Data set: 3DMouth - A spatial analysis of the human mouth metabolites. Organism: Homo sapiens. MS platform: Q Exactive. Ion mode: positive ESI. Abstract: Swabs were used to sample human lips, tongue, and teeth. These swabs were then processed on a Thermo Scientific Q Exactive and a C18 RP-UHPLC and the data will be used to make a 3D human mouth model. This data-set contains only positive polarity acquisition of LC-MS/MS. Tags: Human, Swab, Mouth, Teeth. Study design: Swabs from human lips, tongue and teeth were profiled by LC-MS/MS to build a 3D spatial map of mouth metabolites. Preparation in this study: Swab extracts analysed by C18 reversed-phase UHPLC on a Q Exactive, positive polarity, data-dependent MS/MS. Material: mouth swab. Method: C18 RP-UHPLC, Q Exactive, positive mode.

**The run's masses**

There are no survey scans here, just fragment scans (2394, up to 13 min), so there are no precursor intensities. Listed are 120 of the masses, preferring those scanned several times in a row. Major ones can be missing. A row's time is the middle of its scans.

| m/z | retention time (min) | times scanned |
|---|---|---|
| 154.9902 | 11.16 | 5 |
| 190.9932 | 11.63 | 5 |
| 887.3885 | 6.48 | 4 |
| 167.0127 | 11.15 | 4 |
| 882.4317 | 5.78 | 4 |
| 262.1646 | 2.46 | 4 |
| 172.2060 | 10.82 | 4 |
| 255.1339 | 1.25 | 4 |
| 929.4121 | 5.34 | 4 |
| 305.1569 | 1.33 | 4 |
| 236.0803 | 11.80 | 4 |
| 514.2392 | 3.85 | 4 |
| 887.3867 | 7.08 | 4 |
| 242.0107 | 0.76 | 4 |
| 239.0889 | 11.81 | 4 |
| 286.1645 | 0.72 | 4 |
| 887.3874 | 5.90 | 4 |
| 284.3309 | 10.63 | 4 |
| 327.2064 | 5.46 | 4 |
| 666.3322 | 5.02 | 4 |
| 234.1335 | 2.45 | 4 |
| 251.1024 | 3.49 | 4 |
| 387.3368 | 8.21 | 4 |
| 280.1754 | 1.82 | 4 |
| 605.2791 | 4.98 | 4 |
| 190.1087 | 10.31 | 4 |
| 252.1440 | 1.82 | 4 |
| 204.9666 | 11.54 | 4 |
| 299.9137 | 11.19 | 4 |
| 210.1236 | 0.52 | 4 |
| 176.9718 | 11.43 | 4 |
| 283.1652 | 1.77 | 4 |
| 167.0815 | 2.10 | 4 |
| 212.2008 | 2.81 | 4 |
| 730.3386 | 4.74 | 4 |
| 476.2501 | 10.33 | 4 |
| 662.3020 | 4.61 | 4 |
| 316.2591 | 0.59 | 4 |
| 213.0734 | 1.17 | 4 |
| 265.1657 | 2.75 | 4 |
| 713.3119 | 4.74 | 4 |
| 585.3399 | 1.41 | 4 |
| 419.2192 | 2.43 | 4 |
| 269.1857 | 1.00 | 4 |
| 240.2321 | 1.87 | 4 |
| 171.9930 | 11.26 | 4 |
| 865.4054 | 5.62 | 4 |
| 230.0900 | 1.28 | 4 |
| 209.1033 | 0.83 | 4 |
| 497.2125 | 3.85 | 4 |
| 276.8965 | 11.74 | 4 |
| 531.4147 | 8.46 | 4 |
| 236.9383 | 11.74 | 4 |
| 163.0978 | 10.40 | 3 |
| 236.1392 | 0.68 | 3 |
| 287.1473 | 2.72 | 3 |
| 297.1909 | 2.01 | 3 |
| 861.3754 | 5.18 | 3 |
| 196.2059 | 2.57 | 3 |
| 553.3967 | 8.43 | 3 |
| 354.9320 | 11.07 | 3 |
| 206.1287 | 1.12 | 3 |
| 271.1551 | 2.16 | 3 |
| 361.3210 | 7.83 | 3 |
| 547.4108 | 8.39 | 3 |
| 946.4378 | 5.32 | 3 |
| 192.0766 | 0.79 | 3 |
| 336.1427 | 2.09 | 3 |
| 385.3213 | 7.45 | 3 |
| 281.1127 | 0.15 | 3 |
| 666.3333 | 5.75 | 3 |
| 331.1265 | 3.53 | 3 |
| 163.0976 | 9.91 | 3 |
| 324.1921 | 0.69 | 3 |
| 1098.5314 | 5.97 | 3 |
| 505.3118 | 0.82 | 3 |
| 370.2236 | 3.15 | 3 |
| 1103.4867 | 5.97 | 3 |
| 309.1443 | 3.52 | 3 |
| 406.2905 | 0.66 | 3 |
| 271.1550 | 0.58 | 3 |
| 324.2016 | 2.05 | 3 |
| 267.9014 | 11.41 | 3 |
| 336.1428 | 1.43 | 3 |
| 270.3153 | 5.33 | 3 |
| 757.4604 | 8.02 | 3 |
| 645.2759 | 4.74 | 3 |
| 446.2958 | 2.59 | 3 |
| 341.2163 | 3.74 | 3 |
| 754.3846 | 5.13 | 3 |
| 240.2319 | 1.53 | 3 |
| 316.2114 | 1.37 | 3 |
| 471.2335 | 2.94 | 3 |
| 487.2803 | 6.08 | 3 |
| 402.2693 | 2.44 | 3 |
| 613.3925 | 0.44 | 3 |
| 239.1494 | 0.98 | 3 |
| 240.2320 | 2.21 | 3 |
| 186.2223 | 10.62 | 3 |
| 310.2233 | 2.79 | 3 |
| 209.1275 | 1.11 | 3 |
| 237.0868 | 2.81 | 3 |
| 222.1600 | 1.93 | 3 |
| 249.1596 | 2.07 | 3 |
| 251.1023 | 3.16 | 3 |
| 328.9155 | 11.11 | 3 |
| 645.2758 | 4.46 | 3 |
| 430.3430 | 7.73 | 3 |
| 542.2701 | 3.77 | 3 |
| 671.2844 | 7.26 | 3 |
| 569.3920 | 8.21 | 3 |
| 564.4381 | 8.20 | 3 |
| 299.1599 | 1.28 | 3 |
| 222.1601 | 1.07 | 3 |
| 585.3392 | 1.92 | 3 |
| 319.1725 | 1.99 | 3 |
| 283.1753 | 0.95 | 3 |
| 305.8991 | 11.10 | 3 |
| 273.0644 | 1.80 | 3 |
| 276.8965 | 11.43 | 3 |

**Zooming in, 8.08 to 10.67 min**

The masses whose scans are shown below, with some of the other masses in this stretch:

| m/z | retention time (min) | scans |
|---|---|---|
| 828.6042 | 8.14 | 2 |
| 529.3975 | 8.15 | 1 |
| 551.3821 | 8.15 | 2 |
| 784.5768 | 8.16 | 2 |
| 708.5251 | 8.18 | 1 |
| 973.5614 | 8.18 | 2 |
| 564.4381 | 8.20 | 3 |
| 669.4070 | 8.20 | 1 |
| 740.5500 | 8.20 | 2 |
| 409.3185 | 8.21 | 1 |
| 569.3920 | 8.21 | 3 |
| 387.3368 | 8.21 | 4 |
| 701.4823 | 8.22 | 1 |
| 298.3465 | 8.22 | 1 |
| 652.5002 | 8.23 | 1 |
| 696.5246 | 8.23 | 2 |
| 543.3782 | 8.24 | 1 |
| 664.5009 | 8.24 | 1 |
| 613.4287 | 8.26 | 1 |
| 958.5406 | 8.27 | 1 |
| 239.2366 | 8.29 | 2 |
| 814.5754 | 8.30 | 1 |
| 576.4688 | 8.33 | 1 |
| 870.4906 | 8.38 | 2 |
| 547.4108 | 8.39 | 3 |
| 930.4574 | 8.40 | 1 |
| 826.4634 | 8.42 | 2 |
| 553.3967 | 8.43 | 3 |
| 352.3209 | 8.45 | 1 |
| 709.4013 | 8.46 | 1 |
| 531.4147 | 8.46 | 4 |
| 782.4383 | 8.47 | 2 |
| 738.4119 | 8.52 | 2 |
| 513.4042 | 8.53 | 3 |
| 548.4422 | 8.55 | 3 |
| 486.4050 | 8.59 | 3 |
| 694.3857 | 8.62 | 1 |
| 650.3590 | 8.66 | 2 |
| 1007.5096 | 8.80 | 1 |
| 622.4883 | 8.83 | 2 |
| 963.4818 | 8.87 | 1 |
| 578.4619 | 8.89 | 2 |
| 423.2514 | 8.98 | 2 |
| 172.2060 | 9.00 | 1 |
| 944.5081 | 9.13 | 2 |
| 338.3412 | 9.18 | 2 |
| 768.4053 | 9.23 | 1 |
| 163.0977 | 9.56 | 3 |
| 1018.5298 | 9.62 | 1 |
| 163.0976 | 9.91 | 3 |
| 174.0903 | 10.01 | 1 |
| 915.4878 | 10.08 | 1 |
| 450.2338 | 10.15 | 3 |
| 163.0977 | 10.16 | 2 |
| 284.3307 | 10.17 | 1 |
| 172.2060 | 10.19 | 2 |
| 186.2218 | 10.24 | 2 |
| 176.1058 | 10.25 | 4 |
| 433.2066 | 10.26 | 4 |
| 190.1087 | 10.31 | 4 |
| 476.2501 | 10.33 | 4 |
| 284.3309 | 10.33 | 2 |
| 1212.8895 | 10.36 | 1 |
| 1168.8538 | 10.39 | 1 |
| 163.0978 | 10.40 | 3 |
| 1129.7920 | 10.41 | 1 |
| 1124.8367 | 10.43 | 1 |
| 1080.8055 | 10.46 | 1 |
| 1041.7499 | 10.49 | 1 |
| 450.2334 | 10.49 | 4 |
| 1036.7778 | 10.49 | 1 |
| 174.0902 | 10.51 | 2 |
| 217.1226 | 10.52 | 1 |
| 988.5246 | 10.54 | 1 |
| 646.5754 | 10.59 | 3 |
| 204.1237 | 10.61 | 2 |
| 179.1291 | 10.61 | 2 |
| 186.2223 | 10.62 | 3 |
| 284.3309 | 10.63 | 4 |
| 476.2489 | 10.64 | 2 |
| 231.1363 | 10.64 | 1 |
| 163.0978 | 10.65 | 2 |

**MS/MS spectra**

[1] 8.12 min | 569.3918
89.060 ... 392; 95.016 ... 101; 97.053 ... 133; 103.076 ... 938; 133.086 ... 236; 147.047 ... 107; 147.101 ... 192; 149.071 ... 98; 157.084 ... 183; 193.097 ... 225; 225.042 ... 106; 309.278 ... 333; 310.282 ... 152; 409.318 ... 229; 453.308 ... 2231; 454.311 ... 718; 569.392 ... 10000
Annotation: Best ion formula, uncertain: C32H54N2NaO5+. Another ion of the same compound would help confirm this. Estimated probability 0.83.
Peak assignments: 569.392 = precursor; 453.308 = C26H42N2NaO3+; 157.084 = C6H14NaO3+; 147.101 = C7H15O3+; 103.076 = C5H11O2+

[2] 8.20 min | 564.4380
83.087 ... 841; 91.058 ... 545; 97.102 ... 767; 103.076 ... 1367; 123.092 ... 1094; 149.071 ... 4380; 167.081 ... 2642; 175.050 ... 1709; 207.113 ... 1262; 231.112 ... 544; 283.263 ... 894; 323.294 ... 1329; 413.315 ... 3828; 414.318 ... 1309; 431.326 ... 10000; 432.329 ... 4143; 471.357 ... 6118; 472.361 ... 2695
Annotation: Best ion formula, uncertain: C32H58N3O5+. Another ion of the same compound would help confirm this. Estimated probability 0.54.
Peak assignments: 471.357 = C29H47N2O3+; 431.326 = C26H43N2O3+; 323.294 = C21H39O2+; 283.263 = C18H35O2+; 231.112 = C13H15N2O2+; 207.113 = C11H15N2O2+; 175.050 = C9H7N2O2+; 167.081 = C8H11N2O2+; 149.071 = C8H9N2O+; 123.092 = C7H11N2+; 103.076 = C5H11O2+; 97.102 = C7H13+; 83.087 = C6H11+

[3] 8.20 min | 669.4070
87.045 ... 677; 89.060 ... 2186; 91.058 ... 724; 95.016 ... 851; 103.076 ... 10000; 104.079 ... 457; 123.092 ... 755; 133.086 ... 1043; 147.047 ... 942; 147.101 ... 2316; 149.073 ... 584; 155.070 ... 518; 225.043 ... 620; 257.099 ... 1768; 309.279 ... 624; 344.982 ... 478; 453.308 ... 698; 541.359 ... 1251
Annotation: Low-mass fragments fit 89.060 C4H9O2+, 87.045 C4H7O2+.

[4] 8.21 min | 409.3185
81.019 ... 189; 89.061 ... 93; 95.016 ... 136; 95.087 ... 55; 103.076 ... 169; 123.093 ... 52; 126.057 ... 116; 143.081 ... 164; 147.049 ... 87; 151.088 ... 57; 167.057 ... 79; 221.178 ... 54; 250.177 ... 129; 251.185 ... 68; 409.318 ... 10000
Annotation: The ion is C25H42N2NaO+. Another ion of the same compound would help confirm this.

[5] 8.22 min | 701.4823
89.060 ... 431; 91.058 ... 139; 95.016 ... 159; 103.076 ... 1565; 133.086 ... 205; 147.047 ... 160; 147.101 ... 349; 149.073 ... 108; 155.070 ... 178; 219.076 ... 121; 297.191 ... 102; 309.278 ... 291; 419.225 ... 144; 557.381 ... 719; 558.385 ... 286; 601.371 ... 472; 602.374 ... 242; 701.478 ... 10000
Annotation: Likely formula C36H70O11 ([M+Na]+, ion C36H70NaO11+). Another ion of the same compound would help confirm this. Estimated probability 0.72.
Peak assignments: 701.478 = precursor; 297.191 = C13H29O7+; 147.101 = C7H15O3+; 133.086 = C6H13O3+; 103.076 = C5H11O2+; 89.060 = C4H9O2+

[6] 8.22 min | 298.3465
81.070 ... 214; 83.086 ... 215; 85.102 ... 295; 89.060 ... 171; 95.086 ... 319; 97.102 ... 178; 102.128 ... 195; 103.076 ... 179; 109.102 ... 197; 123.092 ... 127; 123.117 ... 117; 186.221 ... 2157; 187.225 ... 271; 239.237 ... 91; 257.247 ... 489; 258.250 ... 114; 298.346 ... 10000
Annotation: Best ion formula, uncertain: C20H44N+. Estimated probability 0.88.
Peak assignments: 298.346 = precursor; 186.221 = C12H28N+; 102.128 = C6H16N+; 97.102 = C7H13+; 85.102 = C6H13+; 83.086 = C6H11+

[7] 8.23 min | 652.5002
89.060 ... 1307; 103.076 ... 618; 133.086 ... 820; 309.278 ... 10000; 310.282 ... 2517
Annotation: [M+NH4]+ of C34H66O10; a weak lead is CCCCCCCCC=CCCCCCCCC(=O)OCCOCCOCCOCCOCCOCCOCCOCCO or something close to it. Estimated probability 0.59. Likely class: Fatty Acyls.
Peak assignments: 309.278 = C20H37O2+; 103.076 = C5H11O2+

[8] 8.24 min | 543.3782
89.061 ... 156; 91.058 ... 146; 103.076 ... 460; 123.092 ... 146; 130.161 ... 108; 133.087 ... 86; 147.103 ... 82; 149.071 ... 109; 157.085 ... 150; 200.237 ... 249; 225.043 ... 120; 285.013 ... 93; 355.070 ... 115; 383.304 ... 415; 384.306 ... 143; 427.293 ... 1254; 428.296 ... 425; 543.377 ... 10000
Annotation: Best ion formula, uncertain: C30H52N2NaO5+. Another ion of the same compound would help confirm this. Estimated probability 0.64.
Peak assignments: 543.377 = precursor; 427.293 = C24H40N2NaO3+; 200.237 = C13H30N+; 147.103 = C7H15O3+; 130.161 = C8H20N+; 123.092 = C7H11N2+; 103.076 = C5H11O2+

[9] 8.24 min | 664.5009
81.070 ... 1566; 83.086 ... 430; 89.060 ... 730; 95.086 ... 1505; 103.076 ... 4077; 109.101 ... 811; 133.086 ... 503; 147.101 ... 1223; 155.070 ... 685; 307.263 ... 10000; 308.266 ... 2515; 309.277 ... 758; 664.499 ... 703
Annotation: Best ion formula, uncertain: C35H70NO10+. Estimated probability 0.55.
Chance of each structure for C35H66O10 [M+NH4]+: CCCCCC=CCC=CCCCCCCCC(=O)OCCOCCOCCOCCOCCOCCOCCOCCOC (in silico) 0.14; not listed 0.86
Peak assignments: 664.499 = precursor; 309.277 = C20H37O2+; 307.263 = C20H35O2+; 147.101 = C7H15O3+; 109.101 = C8H13+; 103.076 = C5H11O2+; 95.086 = C7H11+; 83.086 = C6H11+; 81.070 = C6H9+

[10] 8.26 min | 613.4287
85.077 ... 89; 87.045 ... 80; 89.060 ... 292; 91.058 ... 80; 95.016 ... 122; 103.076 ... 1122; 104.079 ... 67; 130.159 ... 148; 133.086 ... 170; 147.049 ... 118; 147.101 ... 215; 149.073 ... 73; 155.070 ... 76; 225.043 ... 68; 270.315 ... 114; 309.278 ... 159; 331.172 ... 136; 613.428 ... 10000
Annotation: Likely formula C32H62O9 ([M+Na]+, ion C32H62NaO9+). Estimated probability 0.76.
Peak assignments: 613.428 = precursor; 147.101 = C7H15O3+; 103.076 = C5H11O2+; 87.045 = C4H7O2+

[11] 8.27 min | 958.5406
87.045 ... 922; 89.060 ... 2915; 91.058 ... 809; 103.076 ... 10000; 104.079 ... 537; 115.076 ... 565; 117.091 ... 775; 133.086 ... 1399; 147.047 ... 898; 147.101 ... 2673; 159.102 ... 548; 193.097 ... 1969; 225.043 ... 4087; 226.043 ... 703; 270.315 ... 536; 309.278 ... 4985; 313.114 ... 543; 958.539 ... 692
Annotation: Low-mass fragments fit 89.060 C4H9O2+, 87.045 C4H7O2+.

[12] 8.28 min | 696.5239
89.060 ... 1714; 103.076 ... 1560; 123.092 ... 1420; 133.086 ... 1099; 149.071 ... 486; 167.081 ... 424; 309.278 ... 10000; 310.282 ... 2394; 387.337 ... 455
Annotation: Elutes with scan 5, and together they fit one molecule, C36H70O11, as [M+Na]+ there and [M+NH4]+ here. [M+NH4]+ of C36H70O11; a weak lead is CCCCCCCCC=CCCCCCCCC(=O)OCCOCCOCCOCCOCCOCCOCCOCCOCCO or something close to it. Estimated probability 0.62. Likely class: Fatty Acyls.
Peak assignments: 309.278 = C20H37O2+; 133.086 = C6H13O3+; 103.076 = C5H11O2+; 89.060 = C4H9O2+

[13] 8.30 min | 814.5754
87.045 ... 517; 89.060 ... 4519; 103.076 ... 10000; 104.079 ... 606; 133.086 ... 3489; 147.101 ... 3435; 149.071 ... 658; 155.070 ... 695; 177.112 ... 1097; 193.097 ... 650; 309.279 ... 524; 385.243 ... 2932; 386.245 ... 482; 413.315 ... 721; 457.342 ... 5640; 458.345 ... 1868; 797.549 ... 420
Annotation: Low-mass fragments fit 89.060 C4H9O2+, 87.045 C4H7O2+.

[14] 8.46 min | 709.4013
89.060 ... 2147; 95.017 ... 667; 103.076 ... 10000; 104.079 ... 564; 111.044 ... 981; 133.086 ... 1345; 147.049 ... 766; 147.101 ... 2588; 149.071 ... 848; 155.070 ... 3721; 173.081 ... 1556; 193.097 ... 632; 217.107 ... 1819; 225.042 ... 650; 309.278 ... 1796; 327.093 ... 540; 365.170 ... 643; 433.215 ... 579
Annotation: Low-mass fragments fit 89.060 C4H9O2+.

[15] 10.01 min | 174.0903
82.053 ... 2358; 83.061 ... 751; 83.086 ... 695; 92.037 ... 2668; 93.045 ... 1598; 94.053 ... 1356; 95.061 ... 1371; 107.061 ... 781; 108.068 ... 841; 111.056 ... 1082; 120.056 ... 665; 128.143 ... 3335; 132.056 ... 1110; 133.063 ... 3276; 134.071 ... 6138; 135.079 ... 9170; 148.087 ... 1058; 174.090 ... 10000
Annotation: Low-mass fragments fit 83.086 C6H11+.

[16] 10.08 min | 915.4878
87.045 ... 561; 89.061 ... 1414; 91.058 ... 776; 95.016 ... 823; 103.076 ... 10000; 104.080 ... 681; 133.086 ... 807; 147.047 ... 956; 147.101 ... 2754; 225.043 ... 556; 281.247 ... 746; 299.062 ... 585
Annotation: Low-mass fragments fit 89.061 C4H9O2+, 87.045 C4H7O2+.

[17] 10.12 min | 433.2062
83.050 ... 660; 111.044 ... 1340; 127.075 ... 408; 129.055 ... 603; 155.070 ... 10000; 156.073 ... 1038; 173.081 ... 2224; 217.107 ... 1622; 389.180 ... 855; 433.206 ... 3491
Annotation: [M+H]+ of C20H32O10; best candidate, uncertain: 1,4,7,14,17,20-hexaoxacyclohexacosane-8,13,21,26-tetrone, O=C1CCCCC(=O)OCCOCCOC(=O)CCCCC(=O)OCCOCCO1. Estimated probability 0.67.
Chance of each structure for C20H32O10 [M+H]+: 1,4,7,14,17,20-hexaoxacyclohexacosane-8,13,21,26-tetrone, O=C1CCCCC(=O)OCCOCCOC(=O)CCCCC(=O)OCCOCCO1 0.67; not listed 0.33
Peak assignments: 433.206 = precursor; 389.180 = C18H29O9+; 217.107 = C10H17O5+; 129.055 = C6H9O3+; 127.075 = C7H11O2+; 111.044 = C6H7O2+; 83.050 = C5H7O+

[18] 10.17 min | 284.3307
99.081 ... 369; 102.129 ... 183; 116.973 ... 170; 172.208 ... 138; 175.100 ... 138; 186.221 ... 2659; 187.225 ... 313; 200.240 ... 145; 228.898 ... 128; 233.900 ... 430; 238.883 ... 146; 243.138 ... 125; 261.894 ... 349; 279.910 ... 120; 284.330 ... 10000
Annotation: Best ion formula, uncertain: C19H42N+. A better scan would help confirm this. Estimated probability 0.81.
Peak assignments: 284.330 = precursor; 200.240 = C13H30N+; 186.221 = C12H28N+; 172.208 = C11H26N+; 102.129 = C6H16N+

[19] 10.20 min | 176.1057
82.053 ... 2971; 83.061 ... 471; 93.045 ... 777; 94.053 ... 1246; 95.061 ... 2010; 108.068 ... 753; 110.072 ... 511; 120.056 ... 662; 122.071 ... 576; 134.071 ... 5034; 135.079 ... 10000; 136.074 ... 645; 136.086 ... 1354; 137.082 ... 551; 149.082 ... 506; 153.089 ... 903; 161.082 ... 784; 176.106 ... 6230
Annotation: Formula candidates: C11H14NO+ 0.36.

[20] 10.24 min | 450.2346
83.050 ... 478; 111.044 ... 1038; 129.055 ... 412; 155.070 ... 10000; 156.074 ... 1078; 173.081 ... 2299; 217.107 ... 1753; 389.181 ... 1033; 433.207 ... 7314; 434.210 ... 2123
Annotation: [M+NH4]+ of C20H32O10, probably 1,4,7,14,17,20-hexaoxacyclohexacosane-8,13,21,26-tetrone, O=C1CCCCC(=O)OCCOCCOC(=O)CCCCC(=O)OCCOCCO1. Estimated probability 0.74. Likely class: Carboxylic acids and derivatives.
Chance of each structure for C20H32O10 [M+NH4]+: 1,4,7,14,17,20-hexaoxacyclohexacosane-8,13,21,26-tetrone, O=C1CCCCC(=O)OCCOCCOC(=O)CCCCC(=O)OCCOCCO1 0.74; not listed 0.26
Peak assignments: 433.207 = C20H33O10+; 389.181 = C18H29O9+; 217.107 = C10H17O5+; 129.055 = C6H9O3+; 111.044 = C6H7O2+; 83.050 = C5H7O+

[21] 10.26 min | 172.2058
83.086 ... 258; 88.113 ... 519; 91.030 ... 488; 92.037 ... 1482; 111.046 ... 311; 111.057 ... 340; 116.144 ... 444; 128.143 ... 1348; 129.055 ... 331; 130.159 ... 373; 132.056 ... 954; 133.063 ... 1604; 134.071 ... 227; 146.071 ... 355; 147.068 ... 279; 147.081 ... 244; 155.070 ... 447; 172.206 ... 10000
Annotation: Best ion formula, uncertain: C11H26N+. This spectrum alone may not be enough to confirm it.

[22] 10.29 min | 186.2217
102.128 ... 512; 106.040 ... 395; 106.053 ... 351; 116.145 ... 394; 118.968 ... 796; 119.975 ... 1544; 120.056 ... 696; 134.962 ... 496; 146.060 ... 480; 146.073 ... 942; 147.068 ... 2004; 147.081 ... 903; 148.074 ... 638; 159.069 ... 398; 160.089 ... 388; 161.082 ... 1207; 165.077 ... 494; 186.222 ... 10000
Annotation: Best ion formula, uncertain: C12H28N+. Possibly formed in the source.

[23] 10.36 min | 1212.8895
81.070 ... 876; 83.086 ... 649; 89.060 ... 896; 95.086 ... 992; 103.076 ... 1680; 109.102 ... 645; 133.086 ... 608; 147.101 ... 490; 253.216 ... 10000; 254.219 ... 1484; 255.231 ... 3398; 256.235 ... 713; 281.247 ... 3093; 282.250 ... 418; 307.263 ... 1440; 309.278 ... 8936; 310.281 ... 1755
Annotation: Low-mass fragments fit 89.060 C4H9O2+, 83.086 C6H11+.

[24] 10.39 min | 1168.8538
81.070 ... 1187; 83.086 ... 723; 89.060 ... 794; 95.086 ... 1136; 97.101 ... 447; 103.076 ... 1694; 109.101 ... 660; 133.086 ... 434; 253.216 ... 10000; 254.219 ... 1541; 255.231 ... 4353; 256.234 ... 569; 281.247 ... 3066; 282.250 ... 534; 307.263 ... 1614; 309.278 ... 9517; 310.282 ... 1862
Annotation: Low-mass fragments fit 89.060 C4H9O2+, 83.086 C6H11+.

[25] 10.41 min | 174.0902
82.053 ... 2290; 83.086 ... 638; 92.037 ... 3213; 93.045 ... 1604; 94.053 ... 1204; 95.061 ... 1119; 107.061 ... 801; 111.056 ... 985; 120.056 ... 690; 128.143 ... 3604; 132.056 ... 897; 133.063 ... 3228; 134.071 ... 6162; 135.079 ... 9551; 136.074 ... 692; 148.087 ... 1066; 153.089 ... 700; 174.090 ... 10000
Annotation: Low-mass fragments fit 83.086 C6H11+.

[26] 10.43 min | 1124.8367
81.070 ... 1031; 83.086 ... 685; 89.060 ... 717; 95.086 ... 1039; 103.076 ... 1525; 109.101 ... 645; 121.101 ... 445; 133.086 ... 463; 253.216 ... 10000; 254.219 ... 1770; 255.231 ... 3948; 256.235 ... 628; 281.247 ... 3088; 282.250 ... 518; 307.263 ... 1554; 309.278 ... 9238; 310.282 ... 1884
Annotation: Low-mass fragments fit 89.060 C4H9O2+, 83.086 C6H11+.

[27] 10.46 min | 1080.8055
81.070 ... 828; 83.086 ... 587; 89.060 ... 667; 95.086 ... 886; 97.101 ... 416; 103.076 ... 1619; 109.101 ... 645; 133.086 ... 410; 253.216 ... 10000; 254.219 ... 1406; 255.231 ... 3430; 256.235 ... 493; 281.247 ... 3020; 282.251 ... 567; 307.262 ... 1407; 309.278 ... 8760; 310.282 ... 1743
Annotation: Low-mass fragments fit 89.060 C4H9O2+, 83.086 C6H11+.

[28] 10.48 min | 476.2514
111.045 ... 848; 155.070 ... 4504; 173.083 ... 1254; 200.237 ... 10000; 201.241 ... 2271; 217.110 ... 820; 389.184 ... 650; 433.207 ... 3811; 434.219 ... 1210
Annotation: Formula candidates: C22H38NO10+ 0.20.

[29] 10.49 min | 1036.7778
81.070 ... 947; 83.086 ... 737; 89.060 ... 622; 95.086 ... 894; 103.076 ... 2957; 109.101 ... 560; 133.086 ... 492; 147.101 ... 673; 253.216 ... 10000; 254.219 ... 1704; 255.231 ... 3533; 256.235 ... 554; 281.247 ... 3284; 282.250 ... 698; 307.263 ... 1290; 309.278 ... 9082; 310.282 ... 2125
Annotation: Low-mass fragments fit 89.060 C4H9O2+, 83.086 C6H11+.

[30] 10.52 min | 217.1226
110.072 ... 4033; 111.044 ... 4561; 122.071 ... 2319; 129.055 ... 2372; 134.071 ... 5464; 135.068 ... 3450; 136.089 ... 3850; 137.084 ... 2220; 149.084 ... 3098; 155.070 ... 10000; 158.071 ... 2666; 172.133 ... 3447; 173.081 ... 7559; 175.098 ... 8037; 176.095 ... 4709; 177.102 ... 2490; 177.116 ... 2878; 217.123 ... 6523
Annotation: Unknown.

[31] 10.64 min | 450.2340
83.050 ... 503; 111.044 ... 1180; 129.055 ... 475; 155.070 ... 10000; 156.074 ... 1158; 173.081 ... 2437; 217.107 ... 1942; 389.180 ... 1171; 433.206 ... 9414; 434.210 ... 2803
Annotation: [M+NH4]+ of C20H32O10, probably 1,4,7,14,17,20-hexaoxacyclohexacosane-8,13,21,26-tetrone, O=C1CCCCC(=O)OCCOCCOC(=O)CCCCC(=O)OCCOCCO1. Estimated probability 0.74.
Chance of each structure for C20H32O10 [M+NH4]+: 1,4,7,14,17,20-hexaoxacyclohexacosane-8,13,21,26-tetrone, O=C1CCCCC(=O)OCCOCCOC(=O)CCCCC(=O)OCCOCCO1 0.74; not listed 0.26
Peak assignments: 433.206 = C20H33O10+; 389.180 = C18H29O9+; 217.107 = C10H17O5+; 129.055 = C6H9O3+; 111.044 = C6H7O2+; 83.050 = C5H7O+

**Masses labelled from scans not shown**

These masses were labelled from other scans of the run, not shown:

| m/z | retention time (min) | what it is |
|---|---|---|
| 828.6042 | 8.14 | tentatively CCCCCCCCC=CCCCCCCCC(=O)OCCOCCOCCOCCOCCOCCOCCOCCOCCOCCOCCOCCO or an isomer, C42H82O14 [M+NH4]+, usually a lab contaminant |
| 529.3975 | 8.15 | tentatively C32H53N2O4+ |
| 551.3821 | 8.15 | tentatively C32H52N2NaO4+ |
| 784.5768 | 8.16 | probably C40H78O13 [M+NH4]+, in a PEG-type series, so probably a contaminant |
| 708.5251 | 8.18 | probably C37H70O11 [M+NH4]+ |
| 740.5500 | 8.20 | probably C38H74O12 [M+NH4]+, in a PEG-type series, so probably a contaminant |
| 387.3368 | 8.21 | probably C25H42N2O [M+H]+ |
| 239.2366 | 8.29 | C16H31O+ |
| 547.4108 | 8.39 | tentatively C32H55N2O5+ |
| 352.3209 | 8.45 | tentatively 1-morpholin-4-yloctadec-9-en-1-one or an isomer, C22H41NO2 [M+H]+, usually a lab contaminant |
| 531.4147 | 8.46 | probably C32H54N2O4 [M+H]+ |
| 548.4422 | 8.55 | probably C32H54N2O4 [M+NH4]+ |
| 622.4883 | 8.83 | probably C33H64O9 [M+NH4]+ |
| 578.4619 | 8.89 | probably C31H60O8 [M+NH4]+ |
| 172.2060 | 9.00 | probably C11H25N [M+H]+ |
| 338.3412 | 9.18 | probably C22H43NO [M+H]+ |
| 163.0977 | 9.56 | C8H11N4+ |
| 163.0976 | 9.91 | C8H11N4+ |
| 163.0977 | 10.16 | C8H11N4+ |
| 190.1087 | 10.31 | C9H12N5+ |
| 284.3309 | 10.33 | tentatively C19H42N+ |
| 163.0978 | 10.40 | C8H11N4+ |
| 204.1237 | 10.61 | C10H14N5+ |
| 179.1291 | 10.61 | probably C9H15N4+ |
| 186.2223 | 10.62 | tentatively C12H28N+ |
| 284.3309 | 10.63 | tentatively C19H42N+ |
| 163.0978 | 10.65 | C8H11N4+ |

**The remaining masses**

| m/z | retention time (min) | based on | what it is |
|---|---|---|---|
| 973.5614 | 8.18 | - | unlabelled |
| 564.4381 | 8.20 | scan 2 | tentatively C32H58N3O5+ |
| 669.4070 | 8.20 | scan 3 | unlabelled |
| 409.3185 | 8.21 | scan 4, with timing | probably [M+Na]+ of the molecule that gives 387.3368 (C25H42N2O) |
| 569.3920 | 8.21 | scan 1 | tentatively C32H54N2NaO5+ |
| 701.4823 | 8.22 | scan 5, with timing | probably [M+Na]+ of the molecule that gives 696.5246 (C36H70O11), usually a lab contaminant |
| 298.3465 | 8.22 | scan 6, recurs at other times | tentatively C20H44N+ (perhaps background, or a peak's tail) |
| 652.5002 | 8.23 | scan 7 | tentatively CCCCCCCCC=CCCCCCCCC(=O)OCCOCCOCCOCCOCCOCCOCCOCCO or an isomer, C34H66O10 [M+NH4]+, usually a lab contaminant |
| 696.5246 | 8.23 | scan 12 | tentatively CCCCCCCCC=CCCCCCCCC(=O)OCCOCCOCCOCCOCCOCCOCCOCCOCCO or an isomer, C36H70O11 [M+NH4]+, usually a lab contaminant |
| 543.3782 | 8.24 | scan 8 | tentatively C30H52N2NaO5+ |
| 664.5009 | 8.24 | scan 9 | tentatively C35H70NO10+ |
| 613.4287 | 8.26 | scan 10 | probably C32H62O9 [M+Na]+ |
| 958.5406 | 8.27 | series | likely an ethoxylated polymer, in a series with steps of C2H4O |
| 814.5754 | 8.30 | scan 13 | unlabelled |
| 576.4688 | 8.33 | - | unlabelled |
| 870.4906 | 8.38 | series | likely an ethoxylated polymer, in a series with steps of C2H4O |
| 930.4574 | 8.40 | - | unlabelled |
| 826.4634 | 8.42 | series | likely an ethoxylated polymer, in a series with steps of C2H4O |
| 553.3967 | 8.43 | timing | probably [M+Na]+ of the molecule that gives 531.4147 (C32H54N2O4) |
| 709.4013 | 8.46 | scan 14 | unlabelled |
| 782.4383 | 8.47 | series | likely an ethoxylated polymer, in a series with steps of C2H4O |
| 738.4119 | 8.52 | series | likely an ethoxylated polymer, in a series with steps of C2H4O |
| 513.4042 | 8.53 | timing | probably [M+H-H2O]+ of the molecule that gives 531.4147 (C32H54N2O4) |
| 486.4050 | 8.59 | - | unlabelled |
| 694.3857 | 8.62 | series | likely an ethoxylated polymer, in a series with steps of C2H4O |
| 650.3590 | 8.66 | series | likely an ethoxylated polymer, in a series with steps of C2H4O |
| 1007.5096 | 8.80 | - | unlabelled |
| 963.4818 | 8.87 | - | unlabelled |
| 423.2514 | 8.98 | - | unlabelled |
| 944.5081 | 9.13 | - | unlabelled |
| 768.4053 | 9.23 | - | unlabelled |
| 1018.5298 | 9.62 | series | likely an ethoxylated polymer, in a series with steps of C2H4O |
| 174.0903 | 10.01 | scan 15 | unlabelled |
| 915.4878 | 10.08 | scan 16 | unlabelled |
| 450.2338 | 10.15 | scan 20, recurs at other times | likely 1,4,7,14,17,20-hexaoxacyclohexacosane-8,13,21,26-tetrone, C20H32O10 [M+NH4]+, usually a lab contaminant (perhaps background, or a peak's tail) |
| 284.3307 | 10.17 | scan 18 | tentatively C19H42N+ |
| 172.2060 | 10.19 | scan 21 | tentatively C11H26N+ |
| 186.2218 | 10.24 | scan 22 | tentatively C12H28N+ |
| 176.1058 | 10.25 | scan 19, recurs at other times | unlabelled (perhaps background, or a peak's tail) |
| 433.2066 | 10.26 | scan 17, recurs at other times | tentatively 1,4,7,14,17,20-hexaoxacyclohexacosane-8,13,21,26-tetrone, C20H32O10 [M+H]+, usually a lab contaminant (perhaps background, or a peak's tail) |
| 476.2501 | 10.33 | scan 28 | unlabelled |
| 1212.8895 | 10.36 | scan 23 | unlabelled |
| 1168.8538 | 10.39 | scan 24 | unlabelled |
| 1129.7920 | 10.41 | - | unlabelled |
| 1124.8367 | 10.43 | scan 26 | unlabelled |
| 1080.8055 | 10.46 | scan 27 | unlabelled |
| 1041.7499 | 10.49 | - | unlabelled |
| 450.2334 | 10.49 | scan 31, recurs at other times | likely 1,4,7,14,17,20-hexaoxacyclohexacosane-8,13,21,26-tetrone, C20H32O10 [M+NH4]+, usually a lab contaminant (perhaps background, or a peak's tail) |
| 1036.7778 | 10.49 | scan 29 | unlabelled |
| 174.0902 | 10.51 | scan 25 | unlabelled |
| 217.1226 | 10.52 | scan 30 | unlabelled |
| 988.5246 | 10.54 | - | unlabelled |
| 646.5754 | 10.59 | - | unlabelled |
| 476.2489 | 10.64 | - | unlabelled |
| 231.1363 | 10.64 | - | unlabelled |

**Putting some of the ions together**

- At 8.21 min, 2 masses probably come from one molecule, C25H42N2O: 387.3368 [M+H]+ and 409.3185 [M+Na]+.
- At 8.23 min, 2 masses probably come from one molecule, tentatively CCCCCCCCC=CCCCCCCCC(=O)OCCOCCOCCOCCOCCOCCOCCOCCOCCO or an isomer (C36H70O11), usually a lab contaminant: 696.5246 [M+NH4]+ and 701.4823 [M+Na]+.
- At 8.46 min, 3 masses probably come from one molecule, C32H54N2O4: 531.4147 [M+H]+, 553.3967 [M+Na]+ and 513.4042 [M+H-H2O]+.